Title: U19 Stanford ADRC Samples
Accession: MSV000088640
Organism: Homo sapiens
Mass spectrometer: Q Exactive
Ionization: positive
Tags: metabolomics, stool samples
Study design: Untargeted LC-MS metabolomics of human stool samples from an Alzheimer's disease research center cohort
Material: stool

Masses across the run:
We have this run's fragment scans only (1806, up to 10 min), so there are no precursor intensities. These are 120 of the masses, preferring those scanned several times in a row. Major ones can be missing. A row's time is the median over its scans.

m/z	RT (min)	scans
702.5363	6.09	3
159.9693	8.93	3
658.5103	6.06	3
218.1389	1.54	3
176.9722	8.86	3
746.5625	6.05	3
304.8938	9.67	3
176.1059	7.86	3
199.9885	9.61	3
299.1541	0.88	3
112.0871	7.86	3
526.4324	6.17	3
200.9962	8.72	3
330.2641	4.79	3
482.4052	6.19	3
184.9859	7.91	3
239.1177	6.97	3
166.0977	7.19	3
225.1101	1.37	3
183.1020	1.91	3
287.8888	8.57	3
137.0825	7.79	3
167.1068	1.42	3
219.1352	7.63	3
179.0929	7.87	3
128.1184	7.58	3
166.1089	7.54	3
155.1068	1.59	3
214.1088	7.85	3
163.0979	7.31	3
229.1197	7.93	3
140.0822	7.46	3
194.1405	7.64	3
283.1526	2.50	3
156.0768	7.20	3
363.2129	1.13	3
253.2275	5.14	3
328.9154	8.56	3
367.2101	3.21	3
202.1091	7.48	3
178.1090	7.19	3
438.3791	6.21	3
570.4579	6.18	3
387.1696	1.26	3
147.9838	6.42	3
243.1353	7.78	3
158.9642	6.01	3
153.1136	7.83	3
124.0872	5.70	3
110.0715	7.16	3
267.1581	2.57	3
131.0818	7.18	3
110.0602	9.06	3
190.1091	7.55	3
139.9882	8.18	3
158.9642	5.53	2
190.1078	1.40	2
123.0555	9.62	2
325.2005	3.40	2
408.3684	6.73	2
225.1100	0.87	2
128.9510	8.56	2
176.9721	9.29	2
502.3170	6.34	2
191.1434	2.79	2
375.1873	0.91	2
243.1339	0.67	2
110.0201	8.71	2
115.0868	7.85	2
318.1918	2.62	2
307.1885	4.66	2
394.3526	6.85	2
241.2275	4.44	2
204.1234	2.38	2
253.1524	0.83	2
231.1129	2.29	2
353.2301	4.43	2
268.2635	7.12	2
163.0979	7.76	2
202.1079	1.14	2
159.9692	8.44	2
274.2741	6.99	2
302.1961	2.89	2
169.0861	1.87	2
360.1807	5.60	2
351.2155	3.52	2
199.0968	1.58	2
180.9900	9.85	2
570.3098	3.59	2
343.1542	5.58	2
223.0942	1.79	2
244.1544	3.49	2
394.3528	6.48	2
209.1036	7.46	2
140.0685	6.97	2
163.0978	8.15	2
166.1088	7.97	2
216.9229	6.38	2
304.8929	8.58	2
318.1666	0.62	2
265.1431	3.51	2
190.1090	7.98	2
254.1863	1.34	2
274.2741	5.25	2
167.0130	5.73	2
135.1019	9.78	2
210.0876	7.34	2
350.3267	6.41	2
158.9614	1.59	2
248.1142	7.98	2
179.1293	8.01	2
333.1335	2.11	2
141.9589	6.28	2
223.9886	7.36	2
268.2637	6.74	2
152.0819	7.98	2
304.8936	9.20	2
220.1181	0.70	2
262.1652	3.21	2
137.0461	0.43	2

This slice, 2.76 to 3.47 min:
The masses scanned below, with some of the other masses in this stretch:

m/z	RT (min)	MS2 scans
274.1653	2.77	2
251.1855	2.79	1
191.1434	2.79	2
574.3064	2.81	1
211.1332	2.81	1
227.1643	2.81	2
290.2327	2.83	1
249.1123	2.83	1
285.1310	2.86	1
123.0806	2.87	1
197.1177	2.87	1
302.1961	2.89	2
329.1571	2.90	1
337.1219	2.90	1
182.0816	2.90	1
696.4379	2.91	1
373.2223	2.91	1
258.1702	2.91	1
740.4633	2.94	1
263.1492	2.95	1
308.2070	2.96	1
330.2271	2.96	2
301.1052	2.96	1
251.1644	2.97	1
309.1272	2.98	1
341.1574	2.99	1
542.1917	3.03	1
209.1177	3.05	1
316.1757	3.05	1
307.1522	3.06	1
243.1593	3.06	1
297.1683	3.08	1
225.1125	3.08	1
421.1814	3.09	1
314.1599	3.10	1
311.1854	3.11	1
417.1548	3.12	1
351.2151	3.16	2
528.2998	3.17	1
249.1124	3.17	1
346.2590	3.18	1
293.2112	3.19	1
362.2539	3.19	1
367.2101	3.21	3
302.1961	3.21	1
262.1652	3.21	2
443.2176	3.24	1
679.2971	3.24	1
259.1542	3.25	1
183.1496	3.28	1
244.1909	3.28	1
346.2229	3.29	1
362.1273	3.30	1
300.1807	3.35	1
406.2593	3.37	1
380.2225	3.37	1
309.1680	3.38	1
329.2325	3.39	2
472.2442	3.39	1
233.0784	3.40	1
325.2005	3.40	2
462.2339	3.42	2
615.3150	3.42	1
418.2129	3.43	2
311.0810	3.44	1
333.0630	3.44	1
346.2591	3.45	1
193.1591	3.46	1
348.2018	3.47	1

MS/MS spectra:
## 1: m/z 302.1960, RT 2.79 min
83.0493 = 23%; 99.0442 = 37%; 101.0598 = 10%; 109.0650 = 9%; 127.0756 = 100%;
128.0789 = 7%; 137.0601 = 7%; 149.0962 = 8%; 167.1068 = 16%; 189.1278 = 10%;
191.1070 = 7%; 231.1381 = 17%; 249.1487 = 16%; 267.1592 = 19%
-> Ion C15H28NO5+, likely [M+NH4]+ of C15H24O5; structure open. (p = 0.98).
Fragment ions: 83.0493 C5H7O+; 99.0442 C5H7O2+; 101.0598 C5H9O2+; 109.0650 C7H9O+ loss of C8H19NO4; 127.0756 C7H11O2+ loss of C8H17NO3; 137.0601 C8H9O2+; 149.0962 C10H13O+; 167.1068 C10H15O2+ loss of C5H13NO3; 189.1278 C13H17O+; 191.1070 C12H15O2+; 231.1381 C15H19O2+; 249.1487 C15H21O3+ loss of 2 H2O + NH3; 267.1592 C15H23O4+ loss of H2O + NH3
Structure candidates for C15H24O5 [M+NH4]+, most likely first: 0.15 14-hydroxypentadecane-2,5,8,11-tetrone, CC(=O)CCC(=O)CCC(=O)CCC(=O)CCC(C)O; 0.85 not listed

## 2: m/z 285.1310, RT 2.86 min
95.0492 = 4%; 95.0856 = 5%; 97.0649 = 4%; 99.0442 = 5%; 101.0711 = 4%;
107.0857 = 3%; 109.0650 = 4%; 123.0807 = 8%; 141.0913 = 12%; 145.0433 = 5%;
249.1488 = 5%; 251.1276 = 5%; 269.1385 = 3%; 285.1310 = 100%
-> Low-mass fragments fit 141.0913 C8H13O2+, 123.0807 C8H11O+, 109.0650 C7H9O+, 107.0857 C8H11+, 101.0711 C4H9N2O+, 99.0442 C5H7O2+, 97.0649 C6H9O+, 95.0856 C7H11+, 95.0492 C6H7O+. No formula scored well. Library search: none.

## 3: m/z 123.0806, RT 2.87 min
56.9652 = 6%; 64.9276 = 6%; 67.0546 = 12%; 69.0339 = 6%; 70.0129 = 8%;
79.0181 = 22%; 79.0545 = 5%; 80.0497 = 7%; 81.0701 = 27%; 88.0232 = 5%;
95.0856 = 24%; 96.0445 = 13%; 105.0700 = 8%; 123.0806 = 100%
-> Ion C8H11O+, likely [M+H]+ of C8H10O; structure open. (p = 0.83).
Fragment ions: 67.0546 C5H7+ loss of C3H4O; 69.0339 C4H5O+ loss of C4H6; 79.0181 C5H3O+ loss of C3H8; 79.0545 C6H7+ loss of C2H4O; 81.0701 C6H9+ loss of C2H2O; 95.0856 C7H11+ loss of CO; 105.0700 C8H9+ loss of H2O; 123.0806 C8H11O+ precursor

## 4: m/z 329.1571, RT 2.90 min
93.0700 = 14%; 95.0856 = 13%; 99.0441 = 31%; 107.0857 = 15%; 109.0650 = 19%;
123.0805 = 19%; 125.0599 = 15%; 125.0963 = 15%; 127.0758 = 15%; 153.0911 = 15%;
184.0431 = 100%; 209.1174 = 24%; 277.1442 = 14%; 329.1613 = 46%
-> Composition C14H26NaO7+; not identified further. Another ion of the same compound would help confirm this. (p = 0.91).
Fragment ions: 93.0700 C7H9+; 95.0856 C7H11+; 99.0441 C5H7O2+; 107.0857 C8H11+; 109.0650 C7H9O+; 123.0805 C8H11O+; 125.0599 C7H9O2+; 125.0963 C8H13O+; 127.0758 C7H11O2+; 153.0911 C9H13O2+; 209.1174 C12H17O3+; 329.1613 C14H26NaO7+ precursor

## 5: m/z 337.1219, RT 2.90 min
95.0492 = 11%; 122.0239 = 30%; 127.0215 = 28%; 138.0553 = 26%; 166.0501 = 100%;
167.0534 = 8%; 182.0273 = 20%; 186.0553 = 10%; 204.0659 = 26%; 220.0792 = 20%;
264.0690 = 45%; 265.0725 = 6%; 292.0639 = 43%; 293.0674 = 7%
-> Losses from the precursor: C2H7N to 292.0639. Ranked ion formulas (unconfirmed): C16H21N2O4S+, score 0.70. The first would be C16H20N2O4S as [M+H]+. Assuming C16H21N2O4S+: assigned ions: 292.0639 C14H14NO4S+, 264.0690 C13H14NO3S+, 220.0792 C12H14NOS+, 204.0659 C11H10NO3+, 186.0553 C11H8NO2+, 182.0273 C8H8NO2S+, 166.0501 C8H8NO3+, 138.0553 C7H8NO2+, 127.0215 C6H7OS+, 122.0239 C6H4NO2+, 95.0492 C6H7O+. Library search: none.

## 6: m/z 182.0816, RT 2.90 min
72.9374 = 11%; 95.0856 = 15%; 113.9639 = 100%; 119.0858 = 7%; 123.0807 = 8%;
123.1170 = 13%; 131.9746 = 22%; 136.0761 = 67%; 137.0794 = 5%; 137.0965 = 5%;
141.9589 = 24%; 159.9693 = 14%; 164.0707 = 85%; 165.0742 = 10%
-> Ion C9H12NO3+, likely [M+H]+ of C9H11NO3; structure open. Much of the strong signal is not assigned to this ion.

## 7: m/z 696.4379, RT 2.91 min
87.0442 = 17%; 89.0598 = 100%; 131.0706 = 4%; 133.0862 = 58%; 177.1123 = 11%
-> [M+NH4]+ of C30H62O16, probably HO-PEG15-OH, OCCOCCOCCOCCOCCOCCOCCOCCOCCOCCOCCOCCOCCOCCOCCO. (p = 0.89). Likely class: Organooxygen compounds.
Fragment ions: 87.0442 C4H7O2+; 89.0598 C4H9O2+ (*CCOCCO); 131.0706 C6H11O3+; 133.0862 C6H13O3+ (*CCOCCOCCO); 177.1123 C8H17O4+ (*CCOCCOCCOCCO)
Structure candidates for C30H62O16 [M+NH4]+, most likely first: 0.89 HO-PEG15-OH, OCCOCCOCCOCCOCCOCCOCCOCCOCCOCCOCCOCCOCCOCCOCCO; 0.11 not listed

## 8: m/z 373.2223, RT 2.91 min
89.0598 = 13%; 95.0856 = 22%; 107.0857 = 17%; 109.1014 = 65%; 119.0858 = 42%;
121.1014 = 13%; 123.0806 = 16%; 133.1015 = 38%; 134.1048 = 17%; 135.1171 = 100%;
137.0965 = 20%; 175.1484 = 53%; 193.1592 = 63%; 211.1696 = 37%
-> Ion C19H33O7+, likely [M+H]+ of C19H32O7; structure open. (p = 0.95). Likely class: Fatty Acyls.
Fragment ions: 89.0598 C4H9O2+; 95.0856 C7H11+; 107.0857 C8H11+; 109.1014 C8H13+; 119.0858 C9H11+; 121.1014 C9H13+; 123.0806 C8H11O+; 133.1015 C10H13+; 135.1171 C10H15+; 137.0965 C9H13O+; 175.1484 C13H19+ loss of C6H14O7; 193.1592 C13H21O+ loss of C6H12O6; 211.1696 C13H23O2+ loss of C6H10O5
Structure candidates for C19H32O7 [M+H]+, most likely first: 0.12 CC1=CC(=O)CC(C)(C)C1CCC(C)OC1OC(CO)C(O)C(O)C1O; 0.88 not listed

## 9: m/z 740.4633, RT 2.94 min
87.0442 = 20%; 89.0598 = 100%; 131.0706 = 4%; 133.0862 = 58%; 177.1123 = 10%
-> [M+NH4]+ of C32H66O17, probably HO-PEG16-OH, OCCOCCOCCOCCOCCOCCOCCOCCOCCOCCOCCOCCOCCOCCOCCOCCO. (p = 0.84). Likely class: Organooxygen compounds.
Fragment ions: 87.0442 C4H7O2+; 89.0598 C4H9O2+ (*CCOCCO); 131.0706 C6H11O3+; 133.0862 C6H13O3+ (*CCOCCOCCO); 177.1123 C8H17O4+ (*CCOCCOCCOCCO)
Structure candidates for C32H66O17 [M+NH4]+, most likely first: 0.84 HO-PEG16-OH, OCCOCCOCCOCCOCCOCCOCCOCCOCCOCCOCCOCCOCCOCCOCCOCCO; 0.16 not listed

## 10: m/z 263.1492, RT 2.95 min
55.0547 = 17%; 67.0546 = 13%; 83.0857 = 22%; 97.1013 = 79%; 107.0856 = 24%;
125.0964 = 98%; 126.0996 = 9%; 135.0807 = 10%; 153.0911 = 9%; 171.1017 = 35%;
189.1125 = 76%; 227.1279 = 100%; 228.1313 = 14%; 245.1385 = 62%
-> Level 3: C12H22O6 | [M+H]+ | MG 9:1;O2 or isomer. Compound class: monoacylglycerol.
Fragment ions: 55.0547 C4H7+; 67.0546 C5H7+ loss of C7H16O6; 83.0857 C6H11+ loss of C6H12O6; 97.1013 C7H13+ loss of C5H10O6; 107.0856 C8H11+; 125.0964 C8H13O+ loss of C4H10O5; 135.0807 C9H11O+; 153.0911 C9H13O2+; 171.1017 C9H15O3+ loss of C3H8O3; 189.1125 C9H17O4+ loss of C3H6O2; 227.1279 C12H19O4+ loss of 2 H2O; 245.1385 C12H21O5+ loss of H2O

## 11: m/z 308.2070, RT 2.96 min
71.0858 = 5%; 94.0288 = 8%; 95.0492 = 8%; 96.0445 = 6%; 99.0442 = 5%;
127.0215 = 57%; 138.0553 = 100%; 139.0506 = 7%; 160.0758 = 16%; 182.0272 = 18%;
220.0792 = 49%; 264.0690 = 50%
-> Composition C14H30NO6+; not identified further. A better scan would help confirm this. Much of the strong signal is not assigned to this ion.

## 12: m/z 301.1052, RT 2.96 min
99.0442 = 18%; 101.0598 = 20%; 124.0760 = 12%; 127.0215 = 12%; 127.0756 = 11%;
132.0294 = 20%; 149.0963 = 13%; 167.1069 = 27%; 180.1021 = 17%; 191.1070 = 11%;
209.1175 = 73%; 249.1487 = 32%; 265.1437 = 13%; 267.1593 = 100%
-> Elutes with scan 10, and together they fit one molecule, C12H22O6, as [M+H]+ there and [M+K]+ here. The ion is then C12H22KO6+.

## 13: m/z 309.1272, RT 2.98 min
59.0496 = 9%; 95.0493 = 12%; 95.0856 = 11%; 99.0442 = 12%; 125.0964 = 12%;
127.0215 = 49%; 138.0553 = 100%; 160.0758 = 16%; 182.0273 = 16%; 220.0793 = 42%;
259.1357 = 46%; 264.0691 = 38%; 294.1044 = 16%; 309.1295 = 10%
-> Losses from the precursor: C2H7N to 264.0691. Low-mass fragments fit 138.0553 C7H8NO2+, 125.0964 C8H13O+, 99.0442 C5H7O2+, 95.0856 C7H11+, 95.0493 C6H7O+, 59.0496 C3H7O+. No formula scored well. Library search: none.

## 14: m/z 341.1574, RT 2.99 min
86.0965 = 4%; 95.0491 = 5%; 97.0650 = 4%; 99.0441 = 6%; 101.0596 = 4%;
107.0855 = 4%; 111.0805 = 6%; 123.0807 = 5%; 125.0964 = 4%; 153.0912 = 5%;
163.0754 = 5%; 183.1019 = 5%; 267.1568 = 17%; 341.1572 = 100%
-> Losses from the precursor: C2H2O3 to 267.1568. Low-mass fragments fit 153.0912 C9H13O2+, 125.0964 C8H13O+, 123.0807 C8H11O+, 111.0805 C7H11O+, 107.0855 C8H11+, 101.0596 C5H9O2+, 99.0441 C5H7O2+, 97.0650 C6H9O+, 95.0491 C6H7O+, 86.0965 C5H12N+. Commonly read as 86.0965 (leucine or isoleucine immonium), though other structures fit. No formula scored well. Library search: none.

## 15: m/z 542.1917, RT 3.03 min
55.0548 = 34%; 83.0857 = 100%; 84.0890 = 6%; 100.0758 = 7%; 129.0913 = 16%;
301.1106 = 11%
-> Low-mass fragments fit 129.0913 C7H13O2+, 100.0758 C5H10NO+, 83.0857 C6H11+, 55.0548 C4H7+. No formula scored well. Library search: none.

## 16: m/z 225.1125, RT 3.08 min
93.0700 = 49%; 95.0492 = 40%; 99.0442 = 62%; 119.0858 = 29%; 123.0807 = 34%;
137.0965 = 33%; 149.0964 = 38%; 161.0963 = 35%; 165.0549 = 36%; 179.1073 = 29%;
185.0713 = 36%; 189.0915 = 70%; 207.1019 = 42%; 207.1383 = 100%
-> Composition C12H17O4+; not identified further. (p = 1.00).
Fragment ions: 93.0700 C7H9+ loss of C5H8O4; 95.0492 C6H7O+ loss of C6H10O3; 99.0442 C5H7O2+ loss of C7H10O2; 119.0858 C9H11+ loss of C3H6O4; 123.0807 C8H11O+ loss of C4H6O3; 137.0965 C9H13O+ loss of C3H4O3; 149.0964 C10H13O+ loss of C2H4O3; 161.0963 C11H13O+ loss of CH2O2 + H2O; 165.0549 C9H9O3+ loss of C3H8O; 179.1073 C11H15O2+ loss of CH2O2; 189.0915 C12H13O2+ loss of 2 H2O; 207.1019 C12H15O3+ loss of H2O

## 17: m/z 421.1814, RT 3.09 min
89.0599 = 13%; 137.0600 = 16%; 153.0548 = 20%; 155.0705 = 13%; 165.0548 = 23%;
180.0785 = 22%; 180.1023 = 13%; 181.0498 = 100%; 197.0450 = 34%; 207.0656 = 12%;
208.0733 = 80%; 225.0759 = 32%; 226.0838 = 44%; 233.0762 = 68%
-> Low-mass fragments fit 155.0705 C8H11O3+, 153.0548 C8H9O3+, 137.0600 C8H9O2+, 89.0599 C4H9O2+. No formula scored well. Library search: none.

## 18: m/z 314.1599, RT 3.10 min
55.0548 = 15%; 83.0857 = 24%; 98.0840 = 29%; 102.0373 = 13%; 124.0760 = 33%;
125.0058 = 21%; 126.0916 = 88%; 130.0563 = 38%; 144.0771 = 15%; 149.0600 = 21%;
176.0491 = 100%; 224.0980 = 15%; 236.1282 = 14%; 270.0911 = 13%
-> Ion C15H24NO6+, likely [M+H]+ of C15H23NO6; structure open. A better scan would help confirm this. (p = 0.79).
Fragment ions: 55.0548 C4H7+; 83.0857 C6H11+; 124.0760 C7H10NO+ loss of C8H14O5; 126.0916 C7H12NO+ loss of C8H12O5; 149.0600 C9H9O2+ loss of C6H15NO4; 236.1282 C13H18NO3+ loss of C2H6O3

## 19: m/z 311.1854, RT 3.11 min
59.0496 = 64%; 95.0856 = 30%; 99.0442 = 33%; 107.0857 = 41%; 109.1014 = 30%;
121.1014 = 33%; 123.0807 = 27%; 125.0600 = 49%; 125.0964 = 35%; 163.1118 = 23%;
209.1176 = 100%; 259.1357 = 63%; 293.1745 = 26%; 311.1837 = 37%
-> Best ion formula, uncertain: C17H27O5+. The call may need more than this one scan. (p = 0.64).
Fragment ions: 59.0496 C3H7O+; 95.0856 C7H11+; 99.0442 C5H7O2+; 107.0857 C8H11+; 109.1014 C8H13+; 121.1014 C9H13+ loss of C8H14O5; 123.0807 C8H11O+ loss of C9H16O4; 125.0600 C7H9O2+ loss of C10H18O3; 125.0964 C8H13O+ loss of C9H14O4; 163.1118 C11H15O+ loss of C6H12O4; 209.1176 C12H17O3+ loss of C5H10O2; 293.1745 C17H25O4+ loss of H2O; 311.1837 C17H27O5+ precursor

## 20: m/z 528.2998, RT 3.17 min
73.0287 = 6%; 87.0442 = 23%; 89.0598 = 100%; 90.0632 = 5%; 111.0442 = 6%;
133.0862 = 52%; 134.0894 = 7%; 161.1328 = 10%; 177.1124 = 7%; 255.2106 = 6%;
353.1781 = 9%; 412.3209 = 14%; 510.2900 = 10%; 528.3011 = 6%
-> Ion C27H46NO7S+, likely [M+H]+ of C27H45NO7S; structure open. (p = 0.85). Likely class: Steroids and steroid derivatives. A better scan would help confirm this.
Fragment ions: 73.0287 C3H5O2+; 87.0442 C4H7O2+; 111.0442 C6H7O2+; 161.1328 C12H17+; 255.2106 C19H27+; 353.1781 C19H29O4S+ loss of C8H17NO3; 510.2900 C27H44NO6S+ loss of H2O; 528.3011 C27H46NO7S+ precursor

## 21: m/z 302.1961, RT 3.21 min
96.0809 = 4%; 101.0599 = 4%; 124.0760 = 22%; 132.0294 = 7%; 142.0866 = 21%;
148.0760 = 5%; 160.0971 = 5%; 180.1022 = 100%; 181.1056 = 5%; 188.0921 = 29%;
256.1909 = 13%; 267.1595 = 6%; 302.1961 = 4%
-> Composition C15H28NO5+; not identified further. A better scan would help confirm this. Much of the strong signal is not assigned to this ion.

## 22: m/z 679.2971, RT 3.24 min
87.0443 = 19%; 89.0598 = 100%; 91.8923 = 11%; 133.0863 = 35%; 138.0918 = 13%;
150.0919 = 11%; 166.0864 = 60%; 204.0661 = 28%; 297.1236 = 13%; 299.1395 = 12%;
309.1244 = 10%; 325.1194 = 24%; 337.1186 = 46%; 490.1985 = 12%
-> Best ion formula, uncertain: C35H43N4O10+. (p = 0.58). Likely class: Tetrapyrroles and derivatives.
Fragment ions: 87.0443 C4H7O2+; 138.0918 C8H12NO+; 150.0919 C9H12NO+; 166.0864 C9H12NO2+; 204.0661 C11H10NO3+; 297.1236 C17H17N2O3+; 299.1395 C17H19N2O3+; 309.1244 C18H17N2O3+; 325.1194 C18H17N2O4+; 337.1186 C19H17N2O4+; 490.1985 C27H28N3O6+ loss of C8H15NO4
Structure candidates for C35H42N4O10 [M+H]+, most likely first: 0.31 Hv-NCC-1, COC(=O)C1C(=O)c2c([nH]c(Cc3[nH]c(C=O)c(C)c3CCO)c2C)C1c1[nH]c(CC2NC(=O)C(C(O)CO)=C2C)c(C)c1CCC(=O)O; 0.69 not listed

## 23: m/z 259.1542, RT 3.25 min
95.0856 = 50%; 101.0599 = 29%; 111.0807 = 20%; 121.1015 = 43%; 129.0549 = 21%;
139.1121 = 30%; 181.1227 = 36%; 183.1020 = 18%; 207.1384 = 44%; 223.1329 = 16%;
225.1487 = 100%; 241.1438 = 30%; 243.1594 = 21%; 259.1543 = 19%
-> Ion C13H23O5+, likely [M+H]+ of C13H22O5; structure open. (p = 0.77).
Fragment ions: 95.0856 C7H11+ loss of C6H12O5; 101.0599 C5H9O2+ loss of C8H14O3; 111.0807 C7H11O+ loss of C6H12O4; 121.1015 C9H13+ loss of C4H10O5; 129.0549 C6H9O3+ loss of C7H14O2; 139.1121 C9H15O+ loss of C4H8O4; 181.1227 C11H17O2+ loss of C2H6O3; 183.1020 C10H15O3+ loss of C3H8O2; 223.1329 C13H19O3+ loss of 2 H2O; 241.1438 C13H21O4+ loss of H2O; 259.1543 C13H23O5+ precursor
Structure candidates for C13H22O5 [M+H]+, most likely first: 0.09 10-(oxiran-2-ylmethoxy)-10-oxodecanoic acid, O=C(O)CCCCCCCCC(=O)OCC1CO1; 0.03 O=C1CCCCCCCCC(=O)OCC(O)CO1 (in silico); 0.88 not listed

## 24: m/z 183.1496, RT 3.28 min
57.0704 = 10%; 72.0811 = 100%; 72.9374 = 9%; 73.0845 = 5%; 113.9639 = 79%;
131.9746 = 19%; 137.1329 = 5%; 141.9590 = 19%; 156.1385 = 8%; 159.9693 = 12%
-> Ion C10H19N2O+, likely [M+H]+ of C10H18N2O; structure open. Much of the strong signal is not assigned to this ion.

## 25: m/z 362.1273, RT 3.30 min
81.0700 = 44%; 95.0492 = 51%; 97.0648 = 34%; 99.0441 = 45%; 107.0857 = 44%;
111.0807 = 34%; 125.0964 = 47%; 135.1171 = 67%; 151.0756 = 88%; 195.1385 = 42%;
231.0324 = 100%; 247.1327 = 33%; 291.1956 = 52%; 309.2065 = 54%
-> Low-mass fragments fit 151.0756 C9H11O2+, 135.1171 C10H15+, 125.0964 C8H13O+, 111.0807 C7H11O+, 107.0857 C8H11+, 99.0441 C5H7O2+, 97.0648 C6H9O+, 95.0492 C6H7O+, 81.0700 C6H9+. Ranked ion formulas (unconfirmed): C15H24NO7S+, score 0.21. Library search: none.

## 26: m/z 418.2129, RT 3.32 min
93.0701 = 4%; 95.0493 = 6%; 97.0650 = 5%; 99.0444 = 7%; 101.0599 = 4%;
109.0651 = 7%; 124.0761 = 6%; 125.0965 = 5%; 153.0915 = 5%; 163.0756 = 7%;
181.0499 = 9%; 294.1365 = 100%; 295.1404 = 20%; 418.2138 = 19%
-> Ranked ion formulas (unconfirmed): C25H28N3O3+, score 0.68. The first would be C25H27N3O3 as [M+H]+. Assuming C25H28N3O3+: assigned ions: 163.0756 C10H11O2+, 153.0915 C9H13O2+, 125.0965 C8H13O+, 124.0761 C7H10NO+, 109.0651 C7H9O+, 101.0599 C5H9O2+, 99.0444 C5H7O2+, 97.0650 C6H9O+, 95.0493 C6H7O+, 93.0701 C7H9+. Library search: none.

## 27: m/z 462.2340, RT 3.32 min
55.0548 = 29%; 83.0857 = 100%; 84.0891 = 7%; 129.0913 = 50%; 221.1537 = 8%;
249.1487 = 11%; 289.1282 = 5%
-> Ion C21H36NO10+, likely [M+NH4]+ of C21H32O10; structure open. (p = 0.90).
Fragment ions: 55.0548 C4H7+; 83.0857 C6H11+; 129.0913 C7H13O2+; 221.1537 C14H21O2+; 249.1487 C15H21O3+; 289.1282 C13H21O7+ loss of C8H15NO3

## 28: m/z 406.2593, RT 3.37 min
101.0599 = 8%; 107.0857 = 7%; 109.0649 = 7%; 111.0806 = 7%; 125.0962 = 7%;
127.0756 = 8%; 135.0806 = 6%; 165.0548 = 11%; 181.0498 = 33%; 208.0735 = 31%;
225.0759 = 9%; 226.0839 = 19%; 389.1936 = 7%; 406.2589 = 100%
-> Best ion formula, uncertain: C23H36NO5+. (p = 0.59).
Fragment ions: 101.0599 C5H9O2+; 107.0857 C8H11+; 109.0649 C7H9O+; 111.0806 C7H11O+; 125.0962 C8H13O+; 127.0756 C7H11O2+; 135.0806 C9H11O+; 165.0548 C9H9O3+; 181.0498 C9H9O4+; 208.0735 C11H12O4+•; 225.0759 C11H13O5+ loss of C12H23N; 226.0839 C11H14O5+•; 406.2589 C23H36NO5+ precursor

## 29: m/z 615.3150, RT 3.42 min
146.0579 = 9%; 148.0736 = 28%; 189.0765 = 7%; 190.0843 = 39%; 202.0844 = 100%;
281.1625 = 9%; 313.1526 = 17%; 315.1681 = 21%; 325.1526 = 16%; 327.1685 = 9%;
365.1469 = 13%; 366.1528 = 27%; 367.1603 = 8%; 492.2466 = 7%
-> Tentatively Urobilinogen, CCC1=C(C)C(Cc2[nH]c(Cc3[nH]c(CC4NC(=O)C(C)=C4CC)c(C)c3CCC(=O)O)c(CCC(=O)O)c2C)NC1=O (C33H44N4O6, [M+Na]+). (p = 0.63). Likely class: Tetrapyrroles and derivatives.
Fragment ions: 146.0579 C7H9NNaO+; 148.0736 C7H11NNaO+; 190.0843 C9H13NNaO2+; 202.0844 C10H13NNaO2+; 281.1625 C16H22N2NaO+; 313.1526 C16H22N2NaO3+; 315.1681 C16H24N2NaO3+; 325.1526 C17H22N2NaO3+; 327.1685 C17H24N2NaO3+; 366.1528 C16H22N4O6+•; 367.1603 C14H24N4NaO6+; 492.2466 C26H35N3NaO5+ loss of C7H9NO
Structure candidates for C33H44N4O6 [M+Na]+, most likely first: 0.63 Urobilinogen, CCC1=C(C)C(Cc2[nH]c(Cc3[nH]c(CC4NC(=O)C(C)=C4CC)c(C)c3CCC(=O)O)c(CCC(=O)O)c2C)NC1=O; 0.04 CCC1=C(C)C(Cc2[nH]c(Cc3[nH]c(CC4NC(=O)C(CC)=C4C)c(C)c3CCC(=O)O)c(CCC(=O)O)c2C)NC1=O; 0.33 not listed

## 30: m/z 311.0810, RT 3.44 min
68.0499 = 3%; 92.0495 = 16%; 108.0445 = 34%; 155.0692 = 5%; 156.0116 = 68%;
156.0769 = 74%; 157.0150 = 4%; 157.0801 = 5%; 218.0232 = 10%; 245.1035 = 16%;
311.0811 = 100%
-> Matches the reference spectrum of Sulfadimethoxine. Formula C12H14N4O4S, ion [M+H]+, structure COc1cc(NS(=O)(=O)c2ccc(N)cc2)nc(OC)n1. Alternative with the same formula: Sulfadoxine (COc1ncnc(NS(=O)(=O)c2ccc(N)cc2)c1OC). (Benzenoids > Benzene and substituted derivatives).
Fragment ions: 92.0495 C6H6N+; 108.0445 C6H6NO+; 156.0116 C6H6NO2S+ loss of C6H9N3O2; 156.0769 C6H10N3O2+ loss of C6H5NO2S; 218.0232 C6H8N3O4S+ loss of C6H7N; 245.1035 C12H13N4O2+ loss of H2O2S; 311.0811 C12H15N4O4S+ precursor

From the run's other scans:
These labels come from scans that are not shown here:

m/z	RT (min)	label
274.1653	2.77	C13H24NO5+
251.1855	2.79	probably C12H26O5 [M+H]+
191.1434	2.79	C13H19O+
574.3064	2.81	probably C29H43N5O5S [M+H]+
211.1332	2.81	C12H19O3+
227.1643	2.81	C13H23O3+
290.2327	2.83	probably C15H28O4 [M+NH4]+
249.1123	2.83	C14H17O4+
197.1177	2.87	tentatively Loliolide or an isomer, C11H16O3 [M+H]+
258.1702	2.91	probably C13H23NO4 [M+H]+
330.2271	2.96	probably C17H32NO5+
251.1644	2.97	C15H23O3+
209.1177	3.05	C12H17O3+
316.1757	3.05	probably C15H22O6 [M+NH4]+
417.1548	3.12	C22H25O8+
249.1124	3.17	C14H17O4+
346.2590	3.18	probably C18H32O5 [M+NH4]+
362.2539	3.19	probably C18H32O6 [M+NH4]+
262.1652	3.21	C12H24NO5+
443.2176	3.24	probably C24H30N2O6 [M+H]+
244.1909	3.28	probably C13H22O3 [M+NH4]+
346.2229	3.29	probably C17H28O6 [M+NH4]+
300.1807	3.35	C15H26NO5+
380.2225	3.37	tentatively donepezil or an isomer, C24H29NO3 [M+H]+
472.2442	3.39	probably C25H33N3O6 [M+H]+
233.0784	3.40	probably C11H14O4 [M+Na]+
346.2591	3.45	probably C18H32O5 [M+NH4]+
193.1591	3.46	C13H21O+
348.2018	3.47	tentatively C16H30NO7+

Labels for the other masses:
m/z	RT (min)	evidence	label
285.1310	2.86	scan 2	no label
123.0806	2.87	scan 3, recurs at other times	probably C8H10O [M+H]+ (perhaps background, or a peak's tail)
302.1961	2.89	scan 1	probably C15H24O5 [M+NH4]+
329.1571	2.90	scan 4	probably C14H26NaO7+
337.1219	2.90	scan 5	no label
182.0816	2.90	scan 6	probably C9H11NO3 [M+H]+ (the spectrum may be mixed)
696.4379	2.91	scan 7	likely HO-PEG15-OH, C30H62O16 [M+NH4]+, usually a lab contaminant
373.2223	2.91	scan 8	probably C19H32O7 [M+H]+
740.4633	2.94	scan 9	likely HO-PEG16-OH, C32H66O17 [M+NH4]+, usually a lab contaminant
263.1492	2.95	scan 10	tentatively MG 9:1;O2 or an isomer, C12H22O6 [M+H]+
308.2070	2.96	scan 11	probably C14H30NO6+ (the spectrum may be mixed)
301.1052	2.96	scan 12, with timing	probably [M+K]+ of the molecule that gives 263.1492 (tentatively MG 9:1;O2 or an isomer)
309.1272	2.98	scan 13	no label
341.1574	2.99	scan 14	no label
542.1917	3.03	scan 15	no label
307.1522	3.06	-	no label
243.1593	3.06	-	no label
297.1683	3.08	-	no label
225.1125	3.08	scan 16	C12H17O4+
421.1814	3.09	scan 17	no label
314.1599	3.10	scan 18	probably C15H23NO6 [M+H]+
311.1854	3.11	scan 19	tentatively C17H27O5+
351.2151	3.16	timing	probably [M+Na]+ of the molecule that gives 346.2590 (C18H32O5)
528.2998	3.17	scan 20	probably C27H45NO7S [M+H]+
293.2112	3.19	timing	probably [M+H-2H2O]+ of the molecule that gives 346.2590 (C18H32O5)
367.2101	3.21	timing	probably [M+Na]+ of the molecule that gives 362.2539 (C18H32O6)
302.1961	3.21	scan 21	probably C15H28NO5+ (the spectrum may be mixed)
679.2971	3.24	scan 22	tentatively C35H43N4O10+
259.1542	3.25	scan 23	probably C13H22O5 [M+H]+
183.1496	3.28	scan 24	probably C10H18N2O [M+H]+ (the spectrum may be mixed)
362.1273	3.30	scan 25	no label
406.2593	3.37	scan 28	tentatively C23H36NO5+
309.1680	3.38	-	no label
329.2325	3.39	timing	probably [M+H]+ of the molecule that gives 346.2591 (C18H32O5)
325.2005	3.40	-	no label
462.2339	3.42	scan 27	probably C21H32O10 [M+NH4]+
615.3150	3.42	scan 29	tentatively Urobilinogen, C33H44N4O6 [M+Na]+
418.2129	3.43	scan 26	no label
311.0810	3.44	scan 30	putatively Sulfadimethoxine or an isomer, C12H14N4O4S [M+H]+, often an added standard
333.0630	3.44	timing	probably [M+Na]+ of the molecule that gives 311.0810 (putatively Sulfadimethoxine or an isomer), often an added standard

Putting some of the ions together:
- At 2.95 min, 2 masses probably come from one molecule, tentatively MG 9:1;O2 or an isomer (C12H22O6): 263.1492 [M+H]+ and 301.1052 [M+K]+.
- At 3.18 min, 3 masses probably come from one molecule, C18H32O5: 346.2590 [M+NH4]+, 351.2151 [M+Na]+ and 293.2112 [M+H-2H2O]+.
- At 3.19 min, 2 masses probably come from one molecule, C18H32O6: 362.2539 [M+NH4]+ and 367.2101 [M+Na]+.
- At 3.44 min, 2 masses probably come from one molecule, putatively Sulfadimethoxine or an isomer (C12H14N4O4S), often an added standard: 311.0810 [M+H]+ and 333.0630 [M+Na]+.
- At 3.45 min, 2 masses probably come from one molecule, C18H32O5: 346.2591 [M+NH4]+ and 329.2325 [M+H]+.